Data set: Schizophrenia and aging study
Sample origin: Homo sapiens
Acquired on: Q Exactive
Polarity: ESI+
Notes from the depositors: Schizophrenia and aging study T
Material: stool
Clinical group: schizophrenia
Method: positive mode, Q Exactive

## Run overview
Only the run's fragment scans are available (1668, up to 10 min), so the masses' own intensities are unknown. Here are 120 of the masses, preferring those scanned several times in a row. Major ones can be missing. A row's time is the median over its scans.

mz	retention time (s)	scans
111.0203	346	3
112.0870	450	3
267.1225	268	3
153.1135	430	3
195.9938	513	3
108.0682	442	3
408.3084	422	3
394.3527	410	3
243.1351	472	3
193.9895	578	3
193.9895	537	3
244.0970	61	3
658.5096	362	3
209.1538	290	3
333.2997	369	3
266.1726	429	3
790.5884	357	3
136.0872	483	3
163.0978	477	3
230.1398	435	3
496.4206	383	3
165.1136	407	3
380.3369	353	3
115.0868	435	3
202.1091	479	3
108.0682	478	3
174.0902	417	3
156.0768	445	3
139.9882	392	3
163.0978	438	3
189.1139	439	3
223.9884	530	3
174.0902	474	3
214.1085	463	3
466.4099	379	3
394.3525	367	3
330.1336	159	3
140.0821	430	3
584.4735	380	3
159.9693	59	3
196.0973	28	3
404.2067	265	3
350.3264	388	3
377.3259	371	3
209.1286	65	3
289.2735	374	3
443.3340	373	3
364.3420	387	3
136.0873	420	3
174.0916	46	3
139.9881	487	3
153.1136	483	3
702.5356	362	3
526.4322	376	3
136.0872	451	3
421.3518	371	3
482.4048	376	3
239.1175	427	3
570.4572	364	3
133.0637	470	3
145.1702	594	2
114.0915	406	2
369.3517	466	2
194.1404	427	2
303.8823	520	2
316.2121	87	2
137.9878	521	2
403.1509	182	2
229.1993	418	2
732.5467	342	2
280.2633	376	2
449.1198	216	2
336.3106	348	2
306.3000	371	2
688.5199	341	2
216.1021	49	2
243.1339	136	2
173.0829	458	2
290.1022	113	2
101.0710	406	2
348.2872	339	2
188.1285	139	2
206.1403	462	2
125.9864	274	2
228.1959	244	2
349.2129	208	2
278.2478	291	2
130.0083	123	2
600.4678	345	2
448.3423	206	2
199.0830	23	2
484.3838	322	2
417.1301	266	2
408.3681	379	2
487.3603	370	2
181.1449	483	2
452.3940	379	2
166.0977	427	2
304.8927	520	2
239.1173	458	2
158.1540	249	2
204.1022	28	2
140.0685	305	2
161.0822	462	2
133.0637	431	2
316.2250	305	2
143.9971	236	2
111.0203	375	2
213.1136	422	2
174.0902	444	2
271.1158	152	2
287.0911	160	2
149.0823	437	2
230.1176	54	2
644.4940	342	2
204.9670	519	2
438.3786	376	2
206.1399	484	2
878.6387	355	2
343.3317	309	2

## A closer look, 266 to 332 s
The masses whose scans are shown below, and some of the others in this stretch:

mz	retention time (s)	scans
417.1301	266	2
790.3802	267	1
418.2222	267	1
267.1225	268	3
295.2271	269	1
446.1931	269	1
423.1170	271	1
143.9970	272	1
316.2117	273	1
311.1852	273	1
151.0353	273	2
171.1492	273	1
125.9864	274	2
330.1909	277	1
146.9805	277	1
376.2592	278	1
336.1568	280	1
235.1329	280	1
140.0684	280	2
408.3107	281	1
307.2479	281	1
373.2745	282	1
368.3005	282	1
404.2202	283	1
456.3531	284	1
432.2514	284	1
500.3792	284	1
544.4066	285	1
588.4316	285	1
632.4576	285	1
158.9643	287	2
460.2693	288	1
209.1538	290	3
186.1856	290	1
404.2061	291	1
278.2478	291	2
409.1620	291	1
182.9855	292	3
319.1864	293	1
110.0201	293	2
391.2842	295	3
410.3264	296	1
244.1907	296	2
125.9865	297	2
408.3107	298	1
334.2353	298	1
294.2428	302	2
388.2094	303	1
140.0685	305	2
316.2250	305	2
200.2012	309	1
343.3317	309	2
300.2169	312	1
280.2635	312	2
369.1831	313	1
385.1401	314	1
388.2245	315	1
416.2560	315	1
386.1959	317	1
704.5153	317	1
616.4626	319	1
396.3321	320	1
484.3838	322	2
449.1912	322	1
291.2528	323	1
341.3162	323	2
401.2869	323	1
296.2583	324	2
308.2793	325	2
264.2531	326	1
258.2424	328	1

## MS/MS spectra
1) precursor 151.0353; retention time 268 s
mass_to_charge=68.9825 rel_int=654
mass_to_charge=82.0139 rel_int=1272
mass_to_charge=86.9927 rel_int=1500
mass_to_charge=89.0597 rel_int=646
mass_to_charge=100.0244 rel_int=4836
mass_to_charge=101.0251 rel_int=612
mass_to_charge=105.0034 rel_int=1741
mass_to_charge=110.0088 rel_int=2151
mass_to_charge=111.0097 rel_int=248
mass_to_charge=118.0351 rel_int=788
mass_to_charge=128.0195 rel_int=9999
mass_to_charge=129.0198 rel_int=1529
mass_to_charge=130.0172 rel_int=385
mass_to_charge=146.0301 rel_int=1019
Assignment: Reads as magnesium adduct ion (MgC5H7N2O2+).

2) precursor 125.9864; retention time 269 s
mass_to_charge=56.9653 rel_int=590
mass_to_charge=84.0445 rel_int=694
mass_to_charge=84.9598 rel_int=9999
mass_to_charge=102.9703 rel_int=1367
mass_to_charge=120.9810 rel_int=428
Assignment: Reads as calcium adduct ion (CaC3H4NO2+).

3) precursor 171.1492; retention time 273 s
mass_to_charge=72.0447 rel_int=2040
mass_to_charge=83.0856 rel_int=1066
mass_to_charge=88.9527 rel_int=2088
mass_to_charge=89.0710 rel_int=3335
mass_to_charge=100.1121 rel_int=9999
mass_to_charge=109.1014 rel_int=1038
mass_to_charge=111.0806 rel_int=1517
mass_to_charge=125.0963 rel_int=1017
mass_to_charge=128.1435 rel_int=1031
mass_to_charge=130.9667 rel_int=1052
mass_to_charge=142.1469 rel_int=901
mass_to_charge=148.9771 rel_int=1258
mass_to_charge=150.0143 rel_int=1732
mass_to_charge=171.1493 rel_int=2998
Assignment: Likely formula C9H18N2O ([M+H]+, ion C9H19N2O+).
Peak formulas, by exact mass: 72.0447 = C3H6NO+ (loss of C6H13N) | 83.0856 = C6H11+ (loss of C3H8N2O) | 89.0710 = C3H9N2O+ (loss of C6H10) | 100.1121 = C6H14N+ (loss of C3H5NO) | 109.1014 = C8H13+ (loss of CH6N2O) | 111.0806 = C7H11O+ (loss of C2H8N2) | 125.0963 = C8H13O+ (loss of CH6N2) | 128.1435 = C8H18N+ (loss of HNCO) | 171.1493 = C9H19N2O+ precursor

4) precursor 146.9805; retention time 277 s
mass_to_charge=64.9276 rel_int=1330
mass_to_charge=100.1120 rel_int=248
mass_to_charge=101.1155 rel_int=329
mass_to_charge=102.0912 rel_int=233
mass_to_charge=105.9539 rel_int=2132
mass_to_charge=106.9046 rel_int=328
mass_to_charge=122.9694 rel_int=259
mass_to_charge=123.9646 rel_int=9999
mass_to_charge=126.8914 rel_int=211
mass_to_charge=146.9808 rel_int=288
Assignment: Likely inorganic or metal-containing ion.

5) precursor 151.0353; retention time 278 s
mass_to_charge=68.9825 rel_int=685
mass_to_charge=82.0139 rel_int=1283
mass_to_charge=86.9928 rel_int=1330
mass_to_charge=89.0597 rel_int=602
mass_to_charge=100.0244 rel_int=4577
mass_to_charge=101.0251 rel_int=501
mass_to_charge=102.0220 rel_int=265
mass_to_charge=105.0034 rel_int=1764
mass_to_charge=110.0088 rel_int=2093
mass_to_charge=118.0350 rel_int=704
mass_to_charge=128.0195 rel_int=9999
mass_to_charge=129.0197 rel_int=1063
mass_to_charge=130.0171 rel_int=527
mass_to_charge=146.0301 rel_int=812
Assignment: Reads as magnesium adduct ion (MgC5H7N2O2+).

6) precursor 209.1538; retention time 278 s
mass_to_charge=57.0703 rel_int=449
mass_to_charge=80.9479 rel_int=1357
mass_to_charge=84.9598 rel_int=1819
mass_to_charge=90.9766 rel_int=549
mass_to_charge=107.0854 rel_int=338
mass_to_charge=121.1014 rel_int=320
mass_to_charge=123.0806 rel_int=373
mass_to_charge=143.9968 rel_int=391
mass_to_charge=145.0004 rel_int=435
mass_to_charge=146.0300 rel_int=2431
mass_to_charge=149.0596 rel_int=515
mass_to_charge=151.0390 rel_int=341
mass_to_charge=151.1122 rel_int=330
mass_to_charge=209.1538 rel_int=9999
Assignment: Best ion formula, uncertain: C13H21O2+. This scan alone may not settle the call.

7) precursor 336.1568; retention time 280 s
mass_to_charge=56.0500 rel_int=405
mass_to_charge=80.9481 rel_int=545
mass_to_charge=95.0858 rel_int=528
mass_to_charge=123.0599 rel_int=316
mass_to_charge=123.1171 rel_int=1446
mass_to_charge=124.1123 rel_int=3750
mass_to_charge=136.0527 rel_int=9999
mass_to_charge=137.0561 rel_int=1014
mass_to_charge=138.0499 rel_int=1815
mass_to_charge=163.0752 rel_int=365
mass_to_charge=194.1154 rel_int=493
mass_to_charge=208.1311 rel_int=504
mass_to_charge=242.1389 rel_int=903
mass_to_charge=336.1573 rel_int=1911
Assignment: Best ion formula, uncertain: C15H27ClNO5+.
Structure candidates for C15H26ClNO5 [M+H]+, most likely first: CC1(C)CC(OC(=O)CCC(=O)O)CC(C)(C)N1OCCCl (in silico) (0.15) | other (0.85)
Peak formulas, by exact mass: 56.0500 = C3H6N+ | 95.0858 = C7H11+ | 123.1171 = C9H15+ | 124.1123 = C8H14N+ | 136.0527 = C5H11ClNO+ | 242.1389 = C12H20NO4+ (loss of C3H7ClO) | 336.1573 = C15H27ClNO5+ precursor

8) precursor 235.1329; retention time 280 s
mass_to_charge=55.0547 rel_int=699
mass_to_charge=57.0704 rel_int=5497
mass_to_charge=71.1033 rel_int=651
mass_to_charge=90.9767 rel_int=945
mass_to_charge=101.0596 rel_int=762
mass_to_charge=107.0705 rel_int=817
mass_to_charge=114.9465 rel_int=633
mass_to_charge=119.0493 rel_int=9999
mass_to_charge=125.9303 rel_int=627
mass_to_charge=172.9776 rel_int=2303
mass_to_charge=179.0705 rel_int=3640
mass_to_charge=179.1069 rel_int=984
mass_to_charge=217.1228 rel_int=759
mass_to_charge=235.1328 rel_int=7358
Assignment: Ion formula C14H19O3+; adduct and structure open.
Peak formulas, by exact mass: 55.0547 = C4H7+ (loss of C10H12O3) | 57.0704 = C4H9+ (loss of C10H10O3) | 101.0596 = C5H9O2+ (loss of C9H10O) | 107.0705 = C4H11O3+ (loss of C10H8) | 119.0493 = C8H7O+ (loss of C6H12O2) | 179.0705 = C10H11O3+ (loss of C4H8) | 179.1069 = C11H15O2+ (loss of C3H4O) | 217.1228 = C14H17O2+ (loss of H2O) | 235.1328 = C14H19O3+ precursor

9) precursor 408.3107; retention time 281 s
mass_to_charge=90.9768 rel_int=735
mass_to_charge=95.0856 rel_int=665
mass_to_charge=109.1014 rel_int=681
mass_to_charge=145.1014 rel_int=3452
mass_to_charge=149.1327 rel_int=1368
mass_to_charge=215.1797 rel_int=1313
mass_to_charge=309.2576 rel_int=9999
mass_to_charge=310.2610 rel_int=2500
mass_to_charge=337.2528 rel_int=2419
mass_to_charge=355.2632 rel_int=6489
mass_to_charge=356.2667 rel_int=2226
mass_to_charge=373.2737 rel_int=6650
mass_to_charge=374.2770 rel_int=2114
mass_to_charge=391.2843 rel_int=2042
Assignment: Formula C24H38O4, ion [M+NH4]+. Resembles 12-Ketolithocholic acid (CC(CCC(=O)O)C1CCC2C3CCC4CC(O)CCC4(C)C3CC(=O)C12C) but not peak for peak; possibly an isomer. Belongs to Lipids and lipid-like molecules / Steroids and steroid derivatives.
Peak formulas, by exact mass: 95.0856 = C7H11+ | 109.1014 = C8H13+ | 145.1014 = C11H13+ | 149.1327 = C11H17+ | 215.1797 = C16H23+ (loss of C8H19NO4) | 309.2576 = C23H33+ | 337.2528 = C24H33O+ | 355.2632 = C24H35O2+ (loss of 2 H2O + NH3) | 373.2737 = C24H37O3+ (loss of H2O + NH3) | 391.2843 = C24H39O4+ (loss of NH3)

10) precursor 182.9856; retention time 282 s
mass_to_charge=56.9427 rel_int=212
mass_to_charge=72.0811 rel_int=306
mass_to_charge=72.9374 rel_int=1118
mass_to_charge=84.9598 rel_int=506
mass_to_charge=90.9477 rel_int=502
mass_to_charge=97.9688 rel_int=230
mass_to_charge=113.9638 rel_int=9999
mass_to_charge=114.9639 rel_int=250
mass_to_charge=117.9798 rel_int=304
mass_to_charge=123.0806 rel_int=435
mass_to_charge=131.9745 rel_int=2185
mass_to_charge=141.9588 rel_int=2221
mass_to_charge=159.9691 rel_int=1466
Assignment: Likely inorganic or metal-containing ion.

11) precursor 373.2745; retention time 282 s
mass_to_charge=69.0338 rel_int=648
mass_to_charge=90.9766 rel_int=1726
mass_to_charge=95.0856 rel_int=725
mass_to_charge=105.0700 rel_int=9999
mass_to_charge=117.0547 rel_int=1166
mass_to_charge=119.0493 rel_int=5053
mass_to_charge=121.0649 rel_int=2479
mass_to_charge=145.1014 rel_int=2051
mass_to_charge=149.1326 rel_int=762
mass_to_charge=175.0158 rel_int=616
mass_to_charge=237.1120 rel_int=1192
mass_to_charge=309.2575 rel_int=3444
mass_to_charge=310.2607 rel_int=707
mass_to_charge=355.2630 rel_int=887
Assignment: Elutes with scan 9, and the two masses fit one molecule, C24H38O4, as [M+NH4]+ there and [M+H-H2O]+ here. The ion is then C24H37O3+.
Peak formulas, by exact mass: 69.0338 = C4H5O+ | 95.0856 = C7H11+ | 105.0700 = C8H9+ | 117.0547 = C5H9O3+ | 119.0493 = C8H7O+ | 121.0649 = C8H9O+ | 145.1014 = C11H13+ | 149.1326 = C11H17+ | 309.2575 = C23H33+ (loss of CH2O2 + H2O) | 355.2630 = C24H35O2+ (loss of H2O)

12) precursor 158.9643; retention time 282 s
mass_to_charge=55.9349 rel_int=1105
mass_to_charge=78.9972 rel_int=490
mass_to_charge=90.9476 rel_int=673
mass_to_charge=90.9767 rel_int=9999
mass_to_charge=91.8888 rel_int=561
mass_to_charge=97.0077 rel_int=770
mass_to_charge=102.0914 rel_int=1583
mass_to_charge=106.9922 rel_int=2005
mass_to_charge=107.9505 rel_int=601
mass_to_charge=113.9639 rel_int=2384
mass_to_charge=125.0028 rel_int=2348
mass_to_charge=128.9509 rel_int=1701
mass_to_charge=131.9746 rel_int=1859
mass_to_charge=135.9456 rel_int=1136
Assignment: Likely salt cluster ion. This scan alone may not settle the call.

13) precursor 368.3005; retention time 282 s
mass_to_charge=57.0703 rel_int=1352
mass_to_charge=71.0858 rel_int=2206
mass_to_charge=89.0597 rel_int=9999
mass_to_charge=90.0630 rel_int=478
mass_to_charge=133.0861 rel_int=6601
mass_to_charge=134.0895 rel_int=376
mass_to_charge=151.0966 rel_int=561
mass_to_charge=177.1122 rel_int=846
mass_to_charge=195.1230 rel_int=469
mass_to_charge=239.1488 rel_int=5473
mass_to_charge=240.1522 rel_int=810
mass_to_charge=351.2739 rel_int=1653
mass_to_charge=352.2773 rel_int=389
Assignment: Likely formula C18H38O6 ([M+NH4]+, ion C18H42NO6+). Class: Organooxygen compounds.
Structure candidates for C18H38O6 [M+NH4]+, most likely first: 3,6,9,12,15-Pentaoxatricosan-1-ol, CCCCCCCCOCCOCCOCCOCCOCCO (0.29) | CCC(C)CCCCOCCOCCOCCOCCOCCO (0.11) | other (0.60)
Peak formulas, by exact mass: 57.0703 = C4H9+ | 71.0858 = C5H11+ | 89.0597 = C4H9O2+ | 133.0861 = C6H13O3+ | 151.0966 = C6H15O4+ | 177.1122 = C8H17O4+ | 195.1230 = C8H19O5+ (loss of C10H23NO) | 239.1488 = C10H23O6+ (loss of C8H19N) | 351.2739 = C18H39O6+ (loss of NH3)

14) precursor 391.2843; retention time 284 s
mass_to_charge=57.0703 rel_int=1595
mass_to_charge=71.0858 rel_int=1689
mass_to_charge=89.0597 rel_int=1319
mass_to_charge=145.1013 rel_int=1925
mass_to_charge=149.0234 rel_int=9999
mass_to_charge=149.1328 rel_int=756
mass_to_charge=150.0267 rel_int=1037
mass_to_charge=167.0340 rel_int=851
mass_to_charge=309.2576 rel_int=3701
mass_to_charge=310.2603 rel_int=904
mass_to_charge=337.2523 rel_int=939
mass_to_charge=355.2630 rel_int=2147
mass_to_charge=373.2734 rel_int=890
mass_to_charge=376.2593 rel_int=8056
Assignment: [M+H]+ of C24H38O4; probably 12-Ketolithocholic acid, CC(CCC(=O)O)C1CCC2C3CCC4CC(O)CCC4(C)C3CC(=O)C12C or a near isomer.
Structure candidates for C24H38O4 [M+H]+, most likely first: 12-Ketolithocholic acid, CC(CCC(=O)O)C1CCC2C3CCC4CC(O)CCC4(C)C3CC(=O)C12C (0.43) | 7beta-Hydroxy-12-oxo-5beta-cholan-24-oic Acid, CC(CCC(=O)O)C1CCC2C3C(O)CC4CCCCC4(C)C3CC(=O)C12C (0.14) | other (0.43)
Peak formulas, by exact mass: 57.0703 = C4H9+ | 71.0858 = C5H11+ | 145.1013 = C11H13+ | 149.0234 = C8H5O3+ | 149.1328 = C11H17+ | 167.0340 = C8H7O4+ | 309.2576 = C23H33+ | 337.2523 = C24H33O+ (loss of 3 H2O) | 355.2630 = C24H35O2+ (loss of 2 H2O) | 373.2734 = C24H37O3+ (loss of H2O)

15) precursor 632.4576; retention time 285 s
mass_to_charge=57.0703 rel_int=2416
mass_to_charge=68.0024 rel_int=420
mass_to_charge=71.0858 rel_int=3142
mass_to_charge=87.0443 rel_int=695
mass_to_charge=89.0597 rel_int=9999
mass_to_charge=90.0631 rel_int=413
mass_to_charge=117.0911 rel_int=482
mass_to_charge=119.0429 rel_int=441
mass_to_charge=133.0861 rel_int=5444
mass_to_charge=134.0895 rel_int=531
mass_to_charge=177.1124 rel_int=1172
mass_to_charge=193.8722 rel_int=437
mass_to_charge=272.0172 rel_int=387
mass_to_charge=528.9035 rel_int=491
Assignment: Tentatively CCCCCCCCOCCOCCOCCOCCOCCOCCOCCOCCOCCOCCOCCO or a related isomer (C30H62O12, [M+NH4]+). Class: Organooxygen compounds.
Structure candidates for C30H62O12 [M+NH4]+, most likely first: CCCCCCCCOCCOCCOCCOCCOCCOCCOCCOCCOCCOCCOCCO (0.43) | other (0.57)
Peak formulas, by exact mass: 57.0703 = C4H9+ | 71.0858 = C5H11+ | 87.0443 = C4H7O2+ | 89.0597 = C4H9O2+ | 117.0911 = C6H13O2+ | 133.0861 = C6H13O3+ | 177.1124 = C8H17O4+

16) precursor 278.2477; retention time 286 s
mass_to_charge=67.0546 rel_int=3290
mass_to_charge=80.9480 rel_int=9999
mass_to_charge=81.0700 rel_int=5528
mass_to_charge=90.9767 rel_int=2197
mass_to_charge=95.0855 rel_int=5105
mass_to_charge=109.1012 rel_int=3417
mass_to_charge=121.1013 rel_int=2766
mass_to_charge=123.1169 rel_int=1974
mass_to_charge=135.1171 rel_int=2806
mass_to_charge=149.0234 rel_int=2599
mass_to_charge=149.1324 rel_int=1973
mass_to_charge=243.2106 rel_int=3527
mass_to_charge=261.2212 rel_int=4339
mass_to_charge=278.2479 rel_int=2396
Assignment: Ion formula C18H32NO+; adduct and structure open.
Peak formulas, by exact mass: 67.0546 = C5H7+ | 81.0700 = C6H9+ (loss of C12H23NO) | 95.0855 = C7H11+ (loss of C11H21NO) | 109.1012 = C8H13+ (loss of C10H19NO) | 121.1013 = C9H13+ (loss of C9H19NO) | 123.1169 = C9H15+ (loss of C9H17NO) | 135.1171 = C10H15+ (loss of C8H17NO) | 149.1324 = C11H17+ (loss of C7H15NO) | 243.2106 = C18H27+ (loss of H2O + NH3) | 261.2212 = C18H29O+ (loss of NH3) | 278.2479 = C18H32NO+ precursor

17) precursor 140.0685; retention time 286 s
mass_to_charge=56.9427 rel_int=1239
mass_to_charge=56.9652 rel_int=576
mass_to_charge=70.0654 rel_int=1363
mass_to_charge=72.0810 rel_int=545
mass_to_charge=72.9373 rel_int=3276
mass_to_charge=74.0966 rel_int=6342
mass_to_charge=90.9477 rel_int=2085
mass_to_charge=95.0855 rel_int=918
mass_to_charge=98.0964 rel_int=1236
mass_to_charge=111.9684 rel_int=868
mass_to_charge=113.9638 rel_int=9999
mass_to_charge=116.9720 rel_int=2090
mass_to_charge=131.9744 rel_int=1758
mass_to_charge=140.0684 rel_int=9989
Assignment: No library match. No formula scored well. Small ions: 72.0810 C4H10N+, 70.0654 C4H8N+.

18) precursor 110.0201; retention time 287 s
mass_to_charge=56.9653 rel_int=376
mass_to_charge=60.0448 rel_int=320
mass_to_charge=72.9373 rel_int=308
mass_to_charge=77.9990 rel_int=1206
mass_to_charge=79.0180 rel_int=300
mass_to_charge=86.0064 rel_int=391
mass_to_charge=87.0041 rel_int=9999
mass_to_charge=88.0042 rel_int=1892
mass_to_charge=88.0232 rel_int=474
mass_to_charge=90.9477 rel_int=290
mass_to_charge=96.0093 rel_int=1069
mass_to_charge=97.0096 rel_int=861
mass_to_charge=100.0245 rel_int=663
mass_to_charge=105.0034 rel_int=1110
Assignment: Likely inorganic or metal-containing ion.

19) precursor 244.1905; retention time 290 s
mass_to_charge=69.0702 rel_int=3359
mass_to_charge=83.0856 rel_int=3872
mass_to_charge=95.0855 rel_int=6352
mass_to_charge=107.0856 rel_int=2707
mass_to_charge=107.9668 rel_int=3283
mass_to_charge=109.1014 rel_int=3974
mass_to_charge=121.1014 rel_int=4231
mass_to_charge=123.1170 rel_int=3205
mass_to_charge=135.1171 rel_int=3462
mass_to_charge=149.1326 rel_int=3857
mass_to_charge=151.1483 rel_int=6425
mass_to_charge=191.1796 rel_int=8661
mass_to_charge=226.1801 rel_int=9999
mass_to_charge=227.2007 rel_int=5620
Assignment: Ion formula C13H26NO3+; adduct and structure open.
Peak formulas, by exact mass: 69.0702 = C5H9+ (loss of C8H17NO3) | 83.0856 = C6H11+ (loss of C7H15NO3) | 95.0855 = C7H11+ (loss of C6H15NO3) | 107.0856 = C8H11+ | 109.1014 = C8H13+ (loss of C5H13NO3) | 121.1014 = C9H13+ | 123.1170 = C9H15+ (loss of C4H11NO3) | 135.1171 = C10H15+ | 149.1326 = C11H17+ | 151.1483 = C11H19+ (loss of C2H7NO3) | 226.1801 = C13H24NO2+ (loss of H2O)

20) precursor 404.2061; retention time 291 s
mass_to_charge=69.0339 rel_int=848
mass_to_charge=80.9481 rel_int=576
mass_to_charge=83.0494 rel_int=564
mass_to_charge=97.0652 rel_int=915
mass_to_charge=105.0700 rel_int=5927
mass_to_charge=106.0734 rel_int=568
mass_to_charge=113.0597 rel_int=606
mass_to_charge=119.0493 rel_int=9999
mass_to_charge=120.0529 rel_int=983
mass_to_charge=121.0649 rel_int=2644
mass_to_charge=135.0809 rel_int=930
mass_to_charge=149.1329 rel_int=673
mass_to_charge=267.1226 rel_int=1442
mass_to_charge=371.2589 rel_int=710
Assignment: Likely formula C22H26O6 ([M+NH4]+, ion C22H30NO6+).
Structure candidates for C22H26O6 [M+NH4]+, most likely first: Cc1ccc(C2OC3COC(c4ccc(C)cc4)OC3C(C(O)CO)O2)cc1 (0.38) | Cc1ccc(C2OCC(C(O)C(O)C3COC(c4ccc(C)cc4)O3)O2)cc1 (0.07) | Cc1ccccc1C1OC2COC(c3ccccc3C)OC2C(C(O)CO)O1 (0.04) | Cc1ccc(C2OCC(C3OC(c4ccc(C)cc4)OC3C(O)CO)O2)cc1 (0.04) | Cc1cccc(C2OC3COC(c4cccc(C)c4)OC3C(C(O)CO)O2)c1 (0.03) | other (0.44)
Peak formulas, by exact mass: 69.0339 = C4H5O+ | 83.0494 = C5H7O+ | 97.0652 = C6H9O+ | 105.0700 = C8H9+ | 113.0597 = C6H9O2+ | 119.0493 = C8H7O+ | 121.0649 = C8H9O+ | 135.0809 = C9H11O+ | 149.1329 = C11H17+ | 267.1226 = C14H19O5+ (loss of C8H11NO)

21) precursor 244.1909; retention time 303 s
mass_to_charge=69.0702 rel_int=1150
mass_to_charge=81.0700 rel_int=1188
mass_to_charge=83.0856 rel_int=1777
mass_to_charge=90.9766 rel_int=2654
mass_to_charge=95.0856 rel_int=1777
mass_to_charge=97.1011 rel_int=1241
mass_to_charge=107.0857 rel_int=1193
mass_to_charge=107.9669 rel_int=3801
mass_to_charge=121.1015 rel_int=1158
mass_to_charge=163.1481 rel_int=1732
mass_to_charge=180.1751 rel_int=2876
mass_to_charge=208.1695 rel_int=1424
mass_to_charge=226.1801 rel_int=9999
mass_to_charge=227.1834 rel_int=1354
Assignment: Likely formula C13H25NO3 ([M+H]+, ion C13H26NO3+). Class: Fatty Acyls.
Structure candidates for C13H25NO3 [M+H]+, most likely first: 13-amino-13-oxotridecanoic acid, NC(=O)CCCCCCCCCCCC(=O)O (in silico) (0.13) | N-Undecanoylglycine, CCCCCCCCCCC(=O)NCC(=O)O (0.05) | other (0.82)
Peak formulas, by exact mass: 69.0702 = C5H9+ (loss of C8H17NO3) | 81.0700 = C6H9+ (loss of C7H17NO3) | 83.0856 = C6H11+ (loss of C7H15NO3) | 95.0856 = C7H11+ (loss of C6H15NO3) | 97.1011 = C7H13+ (loss of C6H13NO3) | 107.0857 = C8H11+ | 121.1015 = C9H13+ | 163.1481 = C12H19+ | 180.1751 = C12H22N+ (loss of CH2O2 + H2O) | 208.1695 = C13H22NO+ (loss of 2 H2O) | 226.1801 = C13H24NO2+ (loss of H2O)

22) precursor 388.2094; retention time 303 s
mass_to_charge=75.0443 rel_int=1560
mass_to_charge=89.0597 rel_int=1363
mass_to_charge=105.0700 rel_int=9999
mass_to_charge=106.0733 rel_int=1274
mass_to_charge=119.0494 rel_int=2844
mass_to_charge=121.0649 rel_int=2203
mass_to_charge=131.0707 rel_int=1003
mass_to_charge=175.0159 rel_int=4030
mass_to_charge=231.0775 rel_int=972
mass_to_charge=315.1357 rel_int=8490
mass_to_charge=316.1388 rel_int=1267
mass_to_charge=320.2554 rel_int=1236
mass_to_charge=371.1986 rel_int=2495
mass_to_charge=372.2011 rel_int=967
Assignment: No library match. No formula scored well. Small ions: 131.0707 C6H11O3+, 121.0649 C8H9O+, 105.0700 C8H9+, 89.0597 C4H9O2+, 75.0443 C3H7O2+.

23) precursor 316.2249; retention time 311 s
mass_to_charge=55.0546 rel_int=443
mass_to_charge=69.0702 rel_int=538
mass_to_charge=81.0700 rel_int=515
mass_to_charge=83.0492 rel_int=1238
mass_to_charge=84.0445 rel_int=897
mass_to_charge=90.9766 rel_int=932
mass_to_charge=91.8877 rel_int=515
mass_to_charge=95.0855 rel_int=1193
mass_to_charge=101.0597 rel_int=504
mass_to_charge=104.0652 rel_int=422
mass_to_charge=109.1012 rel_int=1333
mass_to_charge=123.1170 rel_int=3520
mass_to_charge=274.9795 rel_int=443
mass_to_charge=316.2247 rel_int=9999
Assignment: Ion formula C18H31NNaO2+; adduct and structure open. Another ion of the same compound would help confirm this.
Peak formulas, by exact mass: 55.0546 = C4H7+ | 69.0702 = C5H9+ | 81.0700 = C6H9+ | 83.0492 = C5H7O+ | 84.0445 = C4H6NO+ | 95.0855 = C7H11+ | 101.0597 = C5H9O2+ | 109.1012 = C8H13+ | 123.1170 = C9H15+ (loss of C9H16NNaO2) | 316.2247 = C18H31NNaO2+ precursor

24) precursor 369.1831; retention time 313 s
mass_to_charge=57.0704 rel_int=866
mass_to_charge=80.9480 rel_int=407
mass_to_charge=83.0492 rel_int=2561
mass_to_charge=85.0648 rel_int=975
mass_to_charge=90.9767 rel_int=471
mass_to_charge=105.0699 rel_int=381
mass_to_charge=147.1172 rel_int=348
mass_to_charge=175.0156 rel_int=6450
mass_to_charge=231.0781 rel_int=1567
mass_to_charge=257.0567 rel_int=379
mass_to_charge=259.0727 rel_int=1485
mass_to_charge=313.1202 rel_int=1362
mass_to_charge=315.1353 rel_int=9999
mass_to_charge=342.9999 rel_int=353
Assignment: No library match. Candidate ion formulas, none certain: C19H30O5P+, score 0.58. Under C19H30O5P+: assigned product ions: 315.1353 C15H24O5P+, 313.1202 C15H22O5P+, 259.0727 C11H16O5P+, 231.0781 C10H16O4P+, 175.0156 C6H8O4P+, 85.0648 C5H9O+, 83.0492 C5H7O+, 57.0704 C4H9+. Losses from the precursor: C4H8 to 313.1202.

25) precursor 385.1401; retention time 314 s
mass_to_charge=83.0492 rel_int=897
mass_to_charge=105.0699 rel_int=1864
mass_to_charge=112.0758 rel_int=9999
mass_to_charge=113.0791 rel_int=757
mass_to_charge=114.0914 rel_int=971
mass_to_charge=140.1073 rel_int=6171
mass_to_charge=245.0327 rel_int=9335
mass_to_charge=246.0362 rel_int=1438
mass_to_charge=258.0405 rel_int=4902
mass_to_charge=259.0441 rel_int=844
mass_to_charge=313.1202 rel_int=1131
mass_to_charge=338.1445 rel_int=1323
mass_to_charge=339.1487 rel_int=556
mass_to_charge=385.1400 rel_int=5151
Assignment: Tentatively CSc1ccc2c(c1)N(CCC1CCCC(=O)N1C)c1ccccc1S2 or a related isomer (C21H24N2OS2, [M+H]+). Class: Benzothiazines.
Structure candidates for C21H24N2OS2 [M+H]+, most likely first: CSc1ccc2c(c1)N(CCC1CCCC(=O)N1C)c1ccccc1S2 (0.40) | CSc1ccc2c(c1)N(CCC1CCCCN1C=O)c1ccccc1S2 (0.12) | other (0.48)
Peak formulas, by exact mass: 83.0492 = C5H7O+ | 105.0699 = C8H9+ | 112.0758 = C6H10NO+ | 114.0914 = C6H12NO+ | 140.1073 = C8H14NO+ | 245.0327 = C13H11NS2+• | 258.0405 = C14H12NS2+ (loss of C7H13NO) | 338.1445 = C20H22N2OS+• | 385.1400 = C21H25N2OS2+ precursor

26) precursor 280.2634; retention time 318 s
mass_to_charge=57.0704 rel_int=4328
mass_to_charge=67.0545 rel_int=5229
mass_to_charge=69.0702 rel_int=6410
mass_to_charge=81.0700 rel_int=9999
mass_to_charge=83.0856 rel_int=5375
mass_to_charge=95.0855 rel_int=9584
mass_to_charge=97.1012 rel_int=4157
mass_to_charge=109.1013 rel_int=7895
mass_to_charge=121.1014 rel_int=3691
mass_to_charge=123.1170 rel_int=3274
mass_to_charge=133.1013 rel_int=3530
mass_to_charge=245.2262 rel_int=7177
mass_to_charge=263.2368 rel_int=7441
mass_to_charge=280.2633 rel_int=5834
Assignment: Ion formula C18H34NO+; adduct and structure open. Class: Fatty Acyls. May be an in-source fragment.
Peak formulas, by exact mass: 57.0704 = C4H9+ | 67.0545 = C5H7+ | 69.0702 = C5H9+ | 81.0700 = C6H9+ (loss of C12H25NO) | 83.0856 = C6H11+ (loss of C12H23NO) | 95.0855 = C7H11+ (loss of C11H23NO) | 97.1012 = C7H13+ (loss of C11H21NO) | 109.1013 = C8H13+ (loss of C10H21NO) | 121.1014 = C9H13+ (loss of C9H21NO) | 123.1170 = C9H15+ (loss of C9H19NO) | 133.1013 = C10H13+ | 245.2262 = C18H29+ (loss of H2O + NH3) | 263.2368 = C18H31O+ (loss of NH3) | 280.2633 = C18H34NO+ precursor

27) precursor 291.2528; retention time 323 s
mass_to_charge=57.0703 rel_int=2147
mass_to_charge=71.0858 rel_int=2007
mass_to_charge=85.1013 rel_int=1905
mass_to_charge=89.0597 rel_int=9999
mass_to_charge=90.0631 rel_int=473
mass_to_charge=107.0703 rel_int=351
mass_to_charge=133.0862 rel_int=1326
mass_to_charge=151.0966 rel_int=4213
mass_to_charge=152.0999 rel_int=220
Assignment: Tentatively 2-[2-(2-decoxyethoxy)ethoxy]ethanol, CCCCCCCCCCOCCOCCOCCO or a related isomer (C16H34O4, [M+H]+). Class: Organooxygen compounds.
Peak formulas, by exact mass: 57.0703 = C4H9+ | 71.0858 = C5H11+ | 85.1013 = C6H13+ | 151.0966 = C6H15O4+ (loss of C10H20)

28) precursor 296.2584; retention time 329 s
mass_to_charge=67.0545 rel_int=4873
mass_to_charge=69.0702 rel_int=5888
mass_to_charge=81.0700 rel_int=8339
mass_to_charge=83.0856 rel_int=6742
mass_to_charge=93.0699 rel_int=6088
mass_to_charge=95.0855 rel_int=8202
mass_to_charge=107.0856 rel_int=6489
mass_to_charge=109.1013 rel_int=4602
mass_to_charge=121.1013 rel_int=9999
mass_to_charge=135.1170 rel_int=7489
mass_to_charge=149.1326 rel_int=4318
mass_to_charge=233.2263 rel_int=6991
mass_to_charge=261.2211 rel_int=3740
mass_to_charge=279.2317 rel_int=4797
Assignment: Ion formula C18H34NO2+; adduct and structure open.
Peak formulas, by exact mass: 67.0545 = C5H7+ | 69.0702 = C5H9+ | 81.0700 = C6H9+ | 83.0856 = C6H11+ | 93.0699 = C7H9+ | 95.0855 = C7H11+ | 107.0856 = C8H11+ (loss of C10H23NO2) | 109.1013 = C8H13+ (loss of C10H21NO2) | 121.1013 = C9H13+ (loss of C9H21NO2) | 135.1170 = C10H15+ (loss of C8H19NO2) | 149.1326 = C11H17+ (loss of C7H17NO2) | 233.2263 = C17H29+ (loss of CH5NO2) | 261.2211 = C18H29O+ (loss of H2O + NH3) | 279.2317 = C18H31O2+ (loss of NH3)

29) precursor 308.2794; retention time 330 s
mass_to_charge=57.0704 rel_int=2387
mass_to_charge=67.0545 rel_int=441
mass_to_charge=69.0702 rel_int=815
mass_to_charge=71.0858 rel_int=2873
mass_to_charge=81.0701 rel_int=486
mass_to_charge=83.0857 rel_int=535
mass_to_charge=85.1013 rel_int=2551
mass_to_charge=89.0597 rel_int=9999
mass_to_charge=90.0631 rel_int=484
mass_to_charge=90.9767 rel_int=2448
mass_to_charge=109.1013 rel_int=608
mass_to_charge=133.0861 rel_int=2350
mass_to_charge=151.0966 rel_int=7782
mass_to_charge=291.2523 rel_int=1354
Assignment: Appears at about the same time as scan 27, and the two masses fit one molecule, C16H34O4, as [M+H]+ there and [M+NH4]+ here. So this ion is probably C16H38NO4+.
Structure candidates for C16H34O4 [M+NH4]+, most likely first: 2-[2-(2-decoxyethoxy)ethoxy]ethanol, CCCCCCCCCCOCCOCCOCCO (0.49) | 2-[2-[2-(8-methylnonoxy)ethoxy]ethoxy]ethanol, CC(C)CCCCCCCOCCOCCOCCO (0.14) | 2-[2-[2-(3-methylnonoxy)ethoxy]ethoxy]ethanol, CCCCCCC(C)CCOCCOCCOCCO (0.06) | 2-[2-[2-(7-methylnonoxy)ethoxy]ethoxy]ethanol, CCC(C)CCCCCCOCCOCCOCCO (0.04) | other (0.27)
Peak formulas, by exact mass: 57.0704 = C4H9+ | 67.0545 = C5H7+ | 69.0702 = C5H9+ | 71.0858 = C5H11+ | 81.0701 = C6H9+ | 83.0857 = C6H11+ | 85.1013 = C6H13+ | 109.1013 = C8H13+ | 151.0966 = C6H15O4+ (loss of C10H23N) | 291.2523 = C16H35O4+ (loss of NH3)

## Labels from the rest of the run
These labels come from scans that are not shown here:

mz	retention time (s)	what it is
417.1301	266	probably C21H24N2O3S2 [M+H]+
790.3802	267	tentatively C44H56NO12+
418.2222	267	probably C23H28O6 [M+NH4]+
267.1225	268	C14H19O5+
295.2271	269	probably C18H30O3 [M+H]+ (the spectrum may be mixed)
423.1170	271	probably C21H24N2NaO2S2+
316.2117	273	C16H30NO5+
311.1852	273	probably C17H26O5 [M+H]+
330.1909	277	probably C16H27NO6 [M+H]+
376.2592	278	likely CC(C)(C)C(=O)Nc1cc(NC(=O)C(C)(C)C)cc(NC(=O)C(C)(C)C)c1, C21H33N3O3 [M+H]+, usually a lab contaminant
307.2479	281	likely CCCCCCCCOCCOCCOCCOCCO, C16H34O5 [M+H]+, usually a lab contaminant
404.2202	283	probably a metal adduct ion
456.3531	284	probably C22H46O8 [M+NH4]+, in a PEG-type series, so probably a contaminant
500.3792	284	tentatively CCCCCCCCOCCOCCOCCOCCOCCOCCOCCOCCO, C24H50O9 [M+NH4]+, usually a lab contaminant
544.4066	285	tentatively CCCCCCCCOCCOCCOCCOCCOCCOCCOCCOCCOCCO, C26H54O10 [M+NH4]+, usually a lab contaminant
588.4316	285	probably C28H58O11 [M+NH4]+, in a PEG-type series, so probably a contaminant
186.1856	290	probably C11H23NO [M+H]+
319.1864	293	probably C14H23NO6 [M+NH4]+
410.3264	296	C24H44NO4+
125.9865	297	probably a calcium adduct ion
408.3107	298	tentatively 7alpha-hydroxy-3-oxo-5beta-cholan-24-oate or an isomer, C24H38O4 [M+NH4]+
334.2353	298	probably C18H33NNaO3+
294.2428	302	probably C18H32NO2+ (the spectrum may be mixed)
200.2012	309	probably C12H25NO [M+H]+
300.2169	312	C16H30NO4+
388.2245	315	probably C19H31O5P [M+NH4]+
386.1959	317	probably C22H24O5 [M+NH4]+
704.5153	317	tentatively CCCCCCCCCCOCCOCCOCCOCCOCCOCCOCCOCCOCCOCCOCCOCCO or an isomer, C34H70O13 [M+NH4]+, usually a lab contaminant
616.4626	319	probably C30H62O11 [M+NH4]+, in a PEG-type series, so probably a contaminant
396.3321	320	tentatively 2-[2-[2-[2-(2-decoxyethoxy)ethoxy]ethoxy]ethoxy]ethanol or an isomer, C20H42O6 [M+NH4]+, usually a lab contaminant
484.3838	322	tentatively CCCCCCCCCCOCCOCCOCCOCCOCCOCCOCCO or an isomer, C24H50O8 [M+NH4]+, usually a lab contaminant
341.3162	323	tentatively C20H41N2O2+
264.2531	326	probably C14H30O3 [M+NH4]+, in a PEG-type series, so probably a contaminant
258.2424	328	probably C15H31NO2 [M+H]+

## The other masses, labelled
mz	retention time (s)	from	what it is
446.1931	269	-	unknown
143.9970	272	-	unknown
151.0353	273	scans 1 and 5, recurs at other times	probably a magnesium adduct ion (perhaps background, or a peak's tail)
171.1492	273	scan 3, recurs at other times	probably C9H18N2O [M+H]+ (perhaps background, or a peak's tail)
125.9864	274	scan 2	probably a calcium adduct ion
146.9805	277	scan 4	probably an inorganic or metal-containing ion
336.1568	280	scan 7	tentatively C15H27ClNO5+
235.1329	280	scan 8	C14H19O3+
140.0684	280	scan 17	unknown
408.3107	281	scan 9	tentatively 12-Ketolithocholic acid or an isomer, C24H38O4 [M+NH4]+
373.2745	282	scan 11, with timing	probably [M+H-H2O]+ of the molecule that gives 408.3107 (tentatively 12-Ketolithocholic acid or an isomer)
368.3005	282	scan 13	probably C18H38O6 [M+NH4]+, in a PEG-type series, so probably a contaminant
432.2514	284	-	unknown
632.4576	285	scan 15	tentatively CCCCCCCCOCCOCCOCCOCCOCCOCCOCCOCCOCCOCCOCCO or an isomer, C30H62O12 [M+NH4]+, usually a lab contaminant
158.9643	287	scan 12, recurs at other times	probably a salt cluster ion (perhaps background, or a peak's tail)
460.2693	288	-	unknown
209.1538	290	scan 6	tentatively C13H21O2+
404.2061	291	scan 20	probably C22H26O6 [M+NH4]+
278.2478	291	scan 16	C18H32NO+
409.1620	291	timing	probably [M+Na]+ of the molecule that gives 404.2061 (C22H26O6)
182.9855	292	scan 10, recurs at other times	probably an inorganic or metal-containing ion (perhaps background, or a peak's tail)
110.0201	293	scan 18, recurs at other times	probably an inorganic or metal-containing ion (perhaps background, or a peak's tail)
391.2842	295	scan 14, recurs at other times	likely 12-Ketolithocholic acid or an isomer, C24H38O4 [M+H]+ (perhaps background, or a peak's tail)
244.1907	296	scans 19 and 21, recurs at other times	probably C13H25NO3 [M+H]+ (perhaps background, or a peak's tail)
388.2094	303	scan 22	unknown
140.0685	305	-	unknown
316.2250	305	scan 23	probably C18H31NNaO2+
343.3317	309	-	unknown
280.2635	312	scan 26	C18H34NO+
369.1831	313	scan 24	unknown
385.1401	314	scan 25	tentatively CSc1ccc2c(c1)N(CCC1CCCC(=O)N1C)c1ccccc1S2 or an isomer, C21H24N2OS2 [M+H]+
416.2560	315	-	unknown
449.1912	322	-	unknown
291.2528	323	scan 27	tentatively 2-[2-(2-decoxyethoxy)ethoxy]ethanol or an isomer, C16H34O4 [M+H]+, usually a lab contaminant
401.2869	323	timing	probably [M+Na]+ of the molecule that gives 396.3321 (C20H42O6), usually a lab contaminant
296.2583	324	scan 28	C18H34NO2+
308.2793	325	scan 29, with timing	probably [M+NH4]+ of the molecule that gives 291.2528 (tentatively 2-[2-(2-decoxyethoxy)ethoxy]ethanol or an isomer), usually a lab contaminant

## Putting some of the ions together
- At 281 s, 2 masses probably come from one molecule, tentatively 12-Ketolithocholic acid or an isomer (C24H38O4): 408.3107 [M+NH4]+ and 373.2745 [M+H-H2O]+.
- At 291 s, 2 masses probably come from one molecule, C22H26O6: 404.2061 [M+NH4]+ and 409.1620 [M+Na]+.
- At 320 s, 2 masses probably come from one molecule, tentatively 2-[2-[2-[2-(2-decoxyethoxy)ethoxy]ethoxy]ethoxy]ethanol or an isomer (C20H42O6), usually a lab contaminant: 396.3321 [M+NH4]+ and 401.2869 [M+Na]+.
- At 323 s, 2 masses probably come from one molecule, tentatively 2-[2-(2-decoxyethoxy)ethoxy]ethanol or an isomer (C16H34O4), usually a lab contaminant: 291.2528 [M+H]+ and 308.2793 [M+NH4]+.